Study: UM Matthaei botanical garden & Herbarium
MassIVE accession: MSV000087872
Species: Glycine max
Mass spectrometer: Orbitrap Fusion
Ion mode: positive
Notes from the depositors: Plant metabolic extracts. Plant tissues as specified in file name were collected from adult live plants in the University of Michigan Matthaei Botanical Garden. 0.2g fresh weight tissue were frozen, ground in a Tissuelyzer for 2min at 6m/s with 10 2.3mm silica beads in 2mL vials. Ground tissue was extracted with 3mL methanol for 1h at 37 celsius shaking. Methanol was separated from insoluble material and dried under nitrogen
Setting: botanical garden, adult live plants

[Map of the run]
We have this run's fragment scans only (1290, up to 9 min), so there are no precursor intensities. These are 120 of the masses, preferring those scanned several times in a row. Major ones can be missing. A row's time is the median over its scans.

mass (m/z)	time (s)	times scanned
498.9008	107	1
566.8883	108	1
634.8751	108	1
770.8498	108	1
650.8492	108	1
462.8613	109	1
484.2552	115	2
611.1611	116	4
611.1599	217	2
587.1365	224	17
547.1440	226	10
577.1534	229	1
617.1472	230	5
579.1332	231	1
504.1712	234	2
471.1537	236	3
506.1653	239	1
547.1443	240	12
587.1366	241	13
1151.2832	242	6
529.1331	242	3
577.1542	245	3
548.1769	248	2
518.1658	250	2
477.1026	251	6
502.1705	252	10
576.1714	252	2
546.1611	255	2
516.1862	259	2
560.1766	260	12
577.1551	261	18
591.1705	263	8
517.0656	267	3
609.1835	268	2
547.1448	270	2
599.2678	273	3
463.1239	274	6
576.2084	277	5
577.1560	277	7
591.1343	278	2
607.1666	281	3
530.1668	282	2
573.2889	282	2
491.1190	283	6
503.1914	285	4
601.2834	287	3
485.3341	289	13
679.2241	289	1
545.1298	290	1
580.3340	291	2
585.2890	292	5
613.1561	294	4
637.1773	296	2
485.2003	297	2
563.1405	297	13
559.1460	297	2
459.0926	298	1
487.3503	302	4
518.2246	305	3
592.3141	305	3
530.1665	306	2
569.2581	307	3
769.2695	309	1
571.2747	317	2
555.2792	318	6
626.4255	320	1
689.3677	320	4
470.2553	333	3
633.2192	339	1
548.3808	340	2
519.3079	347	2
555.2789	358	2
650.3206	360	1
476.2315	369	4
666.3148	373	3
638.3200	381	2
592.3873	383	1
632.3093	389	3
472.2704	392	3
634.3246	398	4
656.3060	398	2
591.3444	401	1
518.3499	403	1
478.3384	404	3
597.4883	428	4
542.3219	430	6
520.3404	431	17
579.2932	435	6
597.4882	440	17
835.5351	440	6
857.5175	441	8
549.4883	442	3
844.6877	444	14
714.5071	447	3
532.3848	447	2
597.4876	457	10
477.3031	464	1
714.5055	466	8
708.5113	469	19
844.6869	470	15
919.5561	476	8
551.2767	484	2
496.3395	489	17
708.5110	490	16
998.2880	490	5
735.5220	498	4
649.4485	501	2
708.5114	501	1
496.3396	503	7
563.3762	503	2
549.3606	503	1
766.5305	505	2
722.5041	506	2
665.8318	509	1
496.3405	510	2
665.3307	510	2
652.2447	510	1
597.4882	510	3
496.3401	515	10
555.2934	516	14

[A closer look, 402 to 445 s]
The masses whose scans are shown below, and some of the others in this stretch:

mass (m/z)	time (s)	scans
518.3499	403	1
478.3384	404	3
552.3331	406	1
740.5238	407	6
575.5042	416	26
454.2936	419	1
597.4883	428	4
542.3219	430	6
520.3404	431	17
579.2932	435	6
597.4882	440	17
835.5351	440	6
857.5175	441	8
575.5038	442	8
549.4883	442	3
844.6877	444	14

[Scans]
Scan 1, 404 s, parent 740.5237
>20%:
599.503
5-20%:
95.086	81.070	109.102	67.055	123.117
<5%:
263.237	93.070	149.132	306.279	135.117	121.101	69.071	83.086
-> [M+H]+ of PE 36:4, C41H74NO8P (rule-based lipid annotation).
Annotated peaks:
67.055 = C5H7+
81.070 = C6H9+
93.070 = C7H9+
95.086 = C7H11+
109.102 = C8H13+
123.117 = C9H15+
135.117 = C10H15+
149.132 = C11H17+
263.237 = C18H31O+
306.279 = C20H36NO+
599.503 = C39H67O4+

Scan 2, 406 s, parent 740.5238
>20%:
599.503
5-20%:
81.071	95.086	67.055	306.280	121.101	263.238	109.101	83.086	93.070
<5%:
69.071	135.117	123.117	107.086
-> [M+H]+ of PE 36:4, C41H74NO8P (rule-based lipid annotation).
Annotated peaks:
67.055 = C5H7+
69.071 = C5H9+
81.071 = C6H9+
83.086 = C6H11+
93.070 = C7H9+
95.086 = C7H11+
109.101 = C8H13+
121.101 = C9H13+
123.117 = C9H15+
135.117 = C10H15+
263.238 = C18H31O+
306.280 = C20H36NO+
599.503 = C39H67O4+

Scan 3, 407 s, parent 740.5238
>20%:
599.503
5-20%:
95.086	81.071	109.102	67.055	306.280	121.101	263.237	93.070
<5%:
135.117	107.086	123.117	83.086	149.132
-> Lipid: PE 36:4 (C41H74NO8P, [M+H]+).
Annotated peaks:
67.055 = C5H7+
81.071 = C6H9+
93.070 = C7H9+
95.086 = C7H11+
107.086 = C8H11+
109.102 = C8H13+
121.101 = C9H13+
123.117 = C9H15+
135.117 = C10H15+
263.237 = C18H31O+
306.280 = C20H36NO+
599.503 = C39H67O4+

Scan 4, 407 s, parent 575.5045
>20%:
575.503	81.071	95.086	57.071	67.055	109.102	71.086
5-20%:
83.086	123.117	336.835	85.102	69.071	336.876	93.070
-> Ion C37H67O4+, likely [M+H-H2O]+ of C37H68O5; structure open. (p = 0.92).
Annotated peaks:
57.071 = C4H9+
67.055 = C5H7+
69.071 = C5H9+
71.086 = C5H11+
81.071 = C6H9+
83.086 = C6H11+
85.102 = C6H13+
93.070 = C7H9+
95.086 = C7H11+
109.102 = C8H13+
123.117 = C9H15+
575.503 = C37H67O4+ precursor

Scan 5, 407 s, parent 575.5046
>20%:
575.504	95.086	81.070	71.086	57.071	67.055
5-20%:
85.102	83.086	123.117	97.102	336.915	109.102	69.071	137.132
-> Ion C37H67O4+, likely [M+H-H2O]+ of C37H68O5; structure open. (p = 0.93). Class: Glycerolipids.
Annotated peaks:
57.071 = C4H9+
67.055 = C5H7+
69.071 = C5H9+
71.086 = C5H11+
81.070 = C6H9+
83.086 = C6H11+
85.102 = C6H13+
95.086 = C7H11+
97.102 = C7H13+
109.102 = C8H13+
123.117 = C9H15+
137.132 = C10H17+
575.504 = C37H67O4+ precursor

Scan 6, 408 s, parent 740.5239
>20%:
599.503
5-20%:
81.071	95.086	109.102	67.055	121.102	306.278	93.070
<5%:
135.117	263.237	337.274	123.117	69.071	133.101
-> Level 3: PE 36:4 | C41H74NO8P | [M+H]+.
Annotated peaks:
67.055 = C5H7+
69.071 = C5H9+
81.071 = C6H9+
93.070 = C7H9+
95.086 = C7H11+
109.102 = C8H13+
121.102 = C9H13+
123.117 = C9H15+
135.117 = C10H15+
263.237 = C18H31O+
306.278 = C20H36NO+
337.274 = C21H37O3+
599.503 = C39H67O4+

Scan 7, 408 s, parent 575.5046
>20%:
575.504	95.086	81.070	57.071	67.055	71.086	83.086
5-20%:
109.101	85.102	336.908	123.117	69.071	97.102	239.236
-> Ion C37H67O4+, likely [M+H-H2O]+ of C37H68O5; structure open. (p = 0.92).
Annotated peaks:
57.071 = C4H9+
67.055 = C5H7+
69.071 = C5H9+
71.086 = C5H11+
81.070 = C6H9+
83.086 = C6H11+
85.102 = C6H13+
95.086 = C7H11+
97.102 = C7H13+
109.101 = C8H13+
123.117 = C9H15+
239.236 = C16H31O+
575.504 = C37H67O4+ precursor

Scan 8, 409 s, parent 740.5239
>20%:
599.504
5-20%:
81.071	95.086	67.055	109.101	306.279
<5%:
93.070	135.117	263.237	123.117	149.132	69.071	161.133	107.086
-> phosphatidylethanolamine; PE 36:4; C41H74NO8P; [M+H]+.
Annotated peaks:
67.055 = C5H7+
81.071 = C6H9+
93.070 = C7H9+
95.086 = C7H11+
109.101 = C8H13+
135.117 = C10H15+
306.279 = C20H36NO+
599.504 = C39H67O4+

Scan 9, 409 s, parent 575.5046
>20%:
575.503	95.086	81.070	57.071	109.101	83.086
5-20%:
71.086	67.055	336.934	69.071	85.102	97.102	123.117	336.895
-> Ion C37H67O4+, likely [M+H-H2O]+ of C37H68O5; structure open. (p = 0.92). Class: Glycerolipids.
Annotated peaks:
57.071 = C4H9+
67.055 = C5H7+
69.071 = C5H9+
71.086 = C5H11+
81.070 = C6H9+
83.086 = C6H11+
85.102 = C6H13+
95.086 = C7H11+
97.102 = C7H13+
109.101 = C8H13+
123.117 = C9H15+
575.503 = C37H67O4+ precursor

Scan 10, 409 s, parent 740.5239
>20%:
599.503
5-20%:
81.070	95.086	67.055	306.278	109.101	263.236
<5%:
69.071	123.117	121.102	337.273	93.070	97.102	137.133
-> phosphatidylethanolamine; PE 36:4; C41H74NO8P; [M+H]+.
Annotated peaks:
67.055 = C5H7+
69.071 = C5H9+
81.070 = C6H9+
95.086 = C7H11+
109.101 = C8H13+
121.102 = C9H13+
123.117 = C9H15+
263.236 = C18H31O+
306.278 = C20H36NO+
337.273 = C21H37O3+
599.503 = C39H67O4+

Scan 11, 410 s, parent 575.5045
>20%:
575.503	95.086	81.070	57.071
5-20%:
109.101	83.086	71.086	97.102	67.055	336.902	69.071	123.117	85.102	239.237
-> Ion C37H67O4+, likely [M+H-H2O]+ of C37H68O5; structure open. (p = 0.91).
Annotated peaks:
57.071 = C4H9+
67.055 = C5H7+
69.071 = C5H9+
71.086 = C5H11+
81.070 = C6H9+
83.086 = C6H11+
85.102 = C6H13+
95.086 = C7H11+
97.102 = C7H13+
109.101 = C8H13+
123.117 = C9H15+
239.237 = C16H31O+
575.503 = C37H67O4+ precursor

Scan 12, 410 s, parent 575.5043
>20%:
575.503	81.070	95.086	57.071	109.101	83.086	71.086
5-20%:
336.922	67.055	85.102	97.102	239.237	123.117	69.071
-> Ion C37H67O4+, likely [M+H-H2O]+ of C37H68O5; structure open. (p = 0.92). Class: Glycerolipids.
Annotated peaks:
57.071 = C4H9+
67.055 = C5H7+
69.071 = C5H9+
71.086 = C5H11+
81.070 = C6H9+
83.086 = C6H11+
85.102 = C6H13+
95.086 = C7H11+
97.102 = C7H13+
109.101 = C8H13+
123.117 = C9H15+
239.237 = C16H31O+
575.503 = C37H67O4+ precursor

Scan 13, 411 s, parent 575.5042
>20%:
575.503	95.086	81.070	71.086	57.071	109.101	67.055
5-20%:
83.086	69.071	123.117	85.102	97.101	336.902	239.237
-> Ion C37H67O4+, likely [M+H-H2O]+ of C37H68O5; structure open. (p = 0.92). Class: Glycerolipids.
Annotated peaks:
57.071 = C4H9+
67.055 = C5H7+
69.071 = C5H9+
71.086 = C5H11+
81.070 = C6H9+
83.086 = C6H11+
85.102 = C6H13+
95.086 = C7H11+
97.101 = C7H13+
109.101 = C8H13+
123.117 = C9H15+
239.237 = C16H31O+
575.503 = C37H67O4+ precursor

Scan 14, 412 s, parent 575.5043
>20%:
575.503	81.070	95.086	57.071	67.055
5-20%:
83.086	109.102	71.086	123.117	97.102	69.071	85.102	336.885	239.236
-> Ion C37H67O4+, likely [M+H-H2O]+ of C37H68O5; structure open. (p = 0.92). Class: Glycerolipids.
Annotated peaks:
57.071 = C4H9+
67.055 = C5H7+
69.071 = C5H9+
71.086 = C5H11+
81.070 = C6H9+
83.086 = C6H11+
85.102 = C6H13+
95.086 = C7H11+
97.102 = C7H13+
109.102 = C8H13+
123.117 = C9H15+
239.236 = C16H31O+
575.503 = C37H67O4+ precursor

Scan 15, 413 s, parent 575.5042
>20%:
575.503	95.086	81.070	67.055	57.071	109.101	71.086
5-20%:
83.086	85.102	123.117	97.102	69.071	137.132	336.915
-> Ion C37H67O4+, likely [M+H-H2O]+ of C37H68O5; structure open. (p = 0.93).
Annotated peaks:
57.071 = C4H9+
67.055 = C5H7+
69.071 = C5H9+
71.086 = C5H11+
81.070 = C6H9+
83.086 = C6H11+
85.102 = C6H13+
95.086 = C7H11+
97.102 = C7H13+
109.101 = C8H13+
123.117 = C9H15+
137.132 = C10H17+
575.503 = C37H67O4+ precursor

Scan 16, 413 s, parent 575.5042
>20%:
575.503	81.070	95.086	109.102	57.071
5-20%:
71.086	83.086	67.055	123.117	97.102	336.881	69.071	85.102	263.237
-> Ion C37H67O4+, likely [M+H-H2O]+ of C37H68O5; structure open. (p = 0.92). Class: Glycerolipids.
Annotated peaks:
57.071 = C4H9+
67.055 = C5H7+
69.071 = C5H9+
71.086 = C5H11+
81.070 = C6H9+
83.086 = C6H11+
85.102 = C6H13+
95.086 = C7H11+
97.102 = C7H13+
109.102 = C8H13+
123.117 = C9H15+
263.237 = C18H31O+
575.503 = C37H67O4+ precursor

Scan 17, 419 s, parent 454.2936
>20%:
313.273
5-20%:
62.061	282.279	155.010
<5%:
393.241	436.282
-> LPE 16:0, C21H44NO7P, [M+H]+; lysophosphatidylethanolamine by its class-specific fragments.
Annotated peaks:
62.061 = C2H8NO+
155.010 = C3H8O5P+
282.279 = C18H36NO+
313.273 = C19H37O3+
393.241 = C19H38O6P+

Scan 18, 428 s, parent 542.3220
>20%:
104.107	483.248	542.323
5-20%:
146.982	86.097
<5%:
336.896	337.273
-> Ion C26H50NNaO7P+, likely [M+Na]+ of C26H50NO7P; structure open. (p = 0.99). Class: Glycerophospholipids.
Annotated peaks:
86.097 = C5H12N+
104.107 = C5H14NO+
146.982 = C2H5NaO4P+
483.248 = C23H41NaO7P+
542.323 = C26H50NNaO7P+ precursor

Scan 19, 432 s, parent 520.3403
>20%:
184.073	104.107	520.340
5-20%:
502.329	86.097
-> Elutes with scan 18, and the two masses fit one molecule, C26H50NO7P, as [M+Na]+ there and [M+H]+ here. Fragments are those of a lysophosphatidylcholine. Mass fits LPC 18:2, C26H50NO7P, as [M+H]+. The chain is known only by its carbons and double bonds.
Annotated peaks:
86.097 = C5H12N+
104.107 = C5H14NO+
184.073 = C5H15NO4P+
502.329 = C26H49NO6P+
520.340 = C26H51NO7P+ precursor

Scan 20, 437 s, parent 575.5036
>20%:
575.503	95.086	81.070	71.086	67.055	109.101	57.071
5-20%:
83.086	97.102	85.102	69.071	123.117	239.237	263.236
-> Ion formula C37H67O4+; adduct and structure open. (p = 1.00). Class: Glycerolipids.
Annotated peaks:
57.071 = C4H9+
67.055 = C5H7+
69.071 = C5H9+
71.086 = C5H11+
81.070 = C6H9+
83.086 = C6H11+
85.102 = C6H13+
95.086 = C7H11+
97.102 = C7H13+
109.101 = C8H13+
123.117 = C9H15+
239.237 = C16H31O+
263.236 = C18H31O+
575.503 = C37H67O4+ precursor

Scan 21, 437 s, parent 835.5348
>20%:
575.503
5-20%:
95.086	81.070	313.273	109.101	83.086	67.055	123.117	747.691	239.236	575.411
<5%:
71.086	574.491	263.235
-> Ion C43H80O13P+, likely [M+H]+ of C43H79O13P; structure open. (p = 0.94).
Annotated peaks:
67.055 = C5H7+
71.086 = C5H11+
81.070 = C6H9+
83.086 = C6H11+
95.086 = C7H11+
109.101 = C8H13+
123.117 = C9H15+
239.236 = C16H31O+
313.273 = C19H37O3+
575.503 = C37H67O4+

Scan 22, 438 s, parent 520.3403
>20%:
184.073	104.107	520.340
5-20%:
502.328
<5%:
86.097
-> Elutes with scan 18, and the two masses fit one molecule, C26H50NO7P, as [M+Na]+ there and [M+H]+ here. lysophosphatidylcholine; LPC 18:2; C26H50NO7P; [M+H]+.
Annotated peaks:
86.097 = C5H12N+
104.107 = C5H14NO+
184.073 = C5H15NO4P+
502.328 = C26H49NO6P+
520.340 = C26H51NO7P+ precursor

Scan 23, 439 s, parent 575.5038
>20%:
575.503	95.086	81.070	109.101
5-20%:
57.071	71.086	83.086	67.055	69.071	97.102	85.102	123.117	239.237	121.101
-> Ion formula C37H67O4+; adduct and structure open. (p = 1.00). Class: Glycerolipids.
Annotated peaks:
57.071 = C4H9+
67.055 = C5H7+
69.071 = C5H9+
71.086 = C5H11+
81.070 = C6H9+
83.086 = C6H11+
85.102 = C6H13+
95.086 = C7H11+
97.102 = C7H13+
109.101 = C8H13+
121.101 = C9H13+
123.117 = C9H15+
239.237 = C16H31O+
575.503 = C37H67O4+ precursor

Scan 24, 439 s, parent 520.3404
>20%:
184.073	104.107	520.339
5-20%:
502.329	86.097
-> Comes out with scan 18, and together they fit one molecule, C26H50NO7P, as [M+Na]+ there and [M+H]+ here. lysophosphatidylcholine; LPC 18:2; C26H50NO7P; [M+H]+.
Annotated peaks:
86.097 = C5H12N+
104.107 = C5H14NO+
184.073 = C5H15NO4P+
502.329 = C26H49NO6P+
520.339 = C26H51NO7P+ precursor

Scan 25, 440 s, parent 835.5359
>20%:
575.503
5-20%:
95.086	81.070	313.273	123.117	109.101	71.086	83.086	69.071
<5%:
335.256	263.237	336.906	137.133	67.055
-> Ion C43H80O13P+, likely [M+H]+ of C43H79O13P; structure open. (p = 0.94). Class: Glycerophospholipids.
Annotated peaks:
67.055 = C5H7+
69.071 = C5H9+
71.086 = C5H11+
81.070 = C6H9+
83.086 = C6H11+
95.086 = C7H11+
109.101 = C8H13+
123.117 = C9H15+
137.133 = C10H17+
263.237 = C18H31O+
313.273 = C19H37O3+
575.503 = C37H67O4+

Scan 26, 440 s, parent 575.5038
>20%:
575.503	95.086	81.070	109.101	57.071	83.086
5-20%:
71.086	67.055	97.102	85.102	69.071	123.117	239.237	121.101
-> Ion formula C37H67O4+; adduct and structure open. (p = 1.00). Class: Glycerolipids.
Annotated peaks:
57.071 = C4H9+
67.055 = C5H7+
69.071 = C5H9+
71.086 = C5H11+
81.070 = C6H9+
83.086 = C6H11+
85.102 = C6H13+
95.086 = C7H11+
97.102 = C7H13+
109.101 = C8H13+
121.101 = C9H13+
123.117 = C9H15+
239.237 = C16H31O+
575.503 = C37H67O4+ precursor

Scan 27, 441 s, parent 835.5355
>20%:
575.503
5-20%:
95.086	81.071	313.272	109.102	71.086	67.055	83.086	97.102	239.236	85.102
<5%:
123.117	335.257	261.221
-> Ion C43H80O13P+, likely [M+H]+ of C43H79O13P; structure open. (p = 0.96). Class: Glycerophospholipids.
Annotated peaks:
67.055 = C5H7+
71.086 = C5H11+
81.071 = C6H9+
83.086 = C6H11+
85.102 = C6H13+
95.086 = C7H11+
97.102 = C7H13+
109.102 = C8H13+
123.117 = C9H15+
239.236 = C16H31O+
313.272 = C19H37O3+
335.257 = C21H35O3+
575.503 = C37H67O4+

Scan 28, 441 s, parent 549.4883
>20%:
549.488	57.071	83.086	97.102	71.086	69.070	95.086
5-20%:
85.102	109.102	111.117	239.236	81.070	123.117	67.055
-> Ion formula C35H65O4+; adduct and structure open. (p = 0.97).
Annotated peaks:
57.071 = C4H9+
67.055 = C5H7+
69.070 = C5H9+
71.086 = C5H11+
81.070 = C6H9+
83.086 = C6H11+
85.102 = C6H13+
95.086 = C7H11+
97.102 = C7H13+
109.102 = C8H13+
111.117 = C8H15+
123.117 = C9H15+
239.236 = C16H31O+
549.488 = C35H65O4+ precursor

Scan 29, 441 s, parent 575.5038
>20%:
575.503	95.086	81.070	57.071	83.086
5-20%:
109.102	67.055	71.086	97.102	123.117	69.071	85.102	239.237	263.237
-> Ion formula C37H67O4+; adduct and structure open. (p = 1.00). Class: Glycerolipids.
Annotated peaks:
57.071 = C4H9+
67.055 = C5H7+
69.071 = C5H9+
71.086 = C5H11+
81.070 = C6H9+
83.086 = C6H11+
85.102 = C6H13+
95.086 = C7H11+
97.102 = C7H13+
109.102 = C8H13+
123.117 = C9H15+
239.237 = C16H31O+
263.237 = C18H31O+
575.503 = C37H67O4+ precursor

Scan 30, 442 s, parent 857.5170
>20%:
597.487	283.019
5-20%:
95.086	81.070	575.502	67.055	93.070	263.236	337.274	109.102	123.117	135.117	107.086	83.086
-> Comes out with scan 21, and the two masses fit one molecule, C43H79O13P, as [M+H]+ there and [M+Na]+ here. Lipid PI 34:2 (C43H79O13P, [M+Na]+); chains and positions are not fixed. Another ion of the same compound would help confirm this. (p = 0.91).
Annotated peaks:
67.055 = C5H7+
81.070 = C6H9+
83.086 = C6H11+
93.070 = C7H9+
95.086 = C7H11+
107.086 = C8H11+
109.102 = C8H13+
123.117 = C9H15+
135.117 = C10H15+
263.236 = C16H32NaO+
283.019 = C6H13NaO9P+
337.274 = C21H37O3+

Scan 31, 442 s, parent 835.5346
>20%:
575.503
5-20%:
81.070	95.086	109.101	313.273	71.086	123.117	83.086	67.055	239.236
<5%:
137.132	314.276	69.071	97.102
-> Comes out with scan 30, and the two masses fit one molecule, C43H79O13P, as [M+Na]+ there and [M+H]+ here. So this ion is probably C43H80O13P+.
Annotated peaks:
67.055 = C5H7+
69.071 = C5H9+
71.086 = C5H11+
81.070 = C6H9+
83.086 = C6H11+
95.086 = C7H11+
97.102 = C7H13+
109.101 = C8H13+
123.117 = C9H15+
137.132 = C10H17+
313.273 = C19H37O3+
575.503 = C37H67O4+

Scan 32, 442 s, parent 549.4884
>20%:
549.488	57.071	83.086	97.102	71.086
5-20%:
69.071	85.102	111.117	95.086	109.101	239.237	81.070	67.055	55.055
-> Ion formula C35H65O4+; adduct and structure open. (p = 0.97).
Annotated peaks:
55.055 = C4H7+
57.071 = C4H9+
67.055 = C5H7+
69.071 = C5H9+
71.086 = C5H11+
81.070 = C6H9+
83.086 = C6H11+
85.102 = C6H13+
95.086 = C7H11+
97.102 = C7H13+
109.101 = C8H13+
111.117 = C8H15+
239.237 = C16H31O+
549.488 = C35H65O4+ precursor

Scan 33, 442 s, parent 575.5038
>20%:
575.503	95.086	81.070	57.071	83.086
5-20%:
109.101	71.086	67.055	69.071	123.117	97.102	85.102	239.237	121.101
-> Ion formula C37H67O4+; adduct and structure open. (p = 1.00).
Annotated peaks:
57.071 = C4H9+
67.055 = C5H7+
69.071 = C5H9+
71.086 = C5H11+
81.070 = C6H9+
83.086 = C6H11+
85.102 = C6H13+
95.086 = C7H11+
97.102 = C7H13+
109.101 = C8H13+
121.101 = C9H13+
123.117 = C9H15+
239.237 = C16H31O+
575.503 = C37H67O4+ precursor

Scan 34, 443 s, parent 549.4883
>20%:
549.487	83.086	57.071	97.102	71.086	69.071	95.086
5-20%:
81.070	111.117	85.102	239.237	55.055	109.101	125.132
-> Ion formula C35H65O4+; adduct and structure open. (p = 0.97).
Annotated peaks:
55.055 = C4H7+
57.071 = C4H9+
69.071 = C5H9+
71.086 = C5H11+
81.070 = C6H9+
83.086 = C6H11+
85.102 = C6H13+
95.086 = C7H11+
97.102 = C7H13+
109.101 = C8H13+
111.117 = C8H15+
125.132 = C9H17+
239.237 = C16H31O+
549.487 = C35H65O4+ precursor

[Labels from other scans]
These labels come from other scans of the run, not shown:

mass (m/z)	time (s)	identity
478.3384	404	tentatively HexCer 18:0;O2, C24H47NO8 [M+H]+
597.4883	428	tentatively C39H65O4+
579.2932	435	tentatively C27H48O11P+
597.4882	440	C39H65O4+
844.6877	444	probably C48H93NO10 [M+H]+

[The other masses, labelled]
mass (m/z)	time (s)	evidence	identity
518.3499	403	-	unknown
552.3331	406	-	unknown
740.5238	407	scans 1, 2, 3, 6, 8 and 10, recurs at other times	PE 36:4, C41H74NO8P [M+H]+ (perhaps background, or a peak's tail)
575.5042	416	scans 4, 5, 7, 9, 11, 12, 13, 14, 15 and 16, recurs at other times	probably C37H68O5 [M+H-H2O]+ (perhaps background, or a peak's tail)
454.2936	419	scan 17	LPE 16:0, C21H44NO7P [M+H]+
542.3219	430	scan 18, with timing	probably [M+Na]+ of the molecule that gives 520.3404 (LPC 18:2)
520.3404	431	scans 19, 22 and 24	LPC 18:2, C26H50NO7P [M+H]+
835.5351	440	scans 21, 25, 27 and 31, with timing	probably [M+H]+ of the molecule that gives 857.5175 (likely PI 34:2)
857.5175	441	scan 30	likely PI 34:2, C43H79O13P [M+Na]+
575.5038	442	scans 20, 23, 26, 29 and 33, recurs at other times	C37H67O4+ (perhaps background, or a peak's tail)
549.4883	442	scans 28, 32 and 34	C35H65O4+

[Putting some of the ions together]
- At 431 s, 2 masses probably come from one molecule, LPC 18:2 (C26H50NO7P): 520.3404 [M+H]+ and 542.3219 [M+Na]+.
- At 441 s, 2 masses probably come from one molecule, likely PI 34:2 (C43H79O13P): 857.5175 [M+Na]+ and 835.5351 [M+H]+.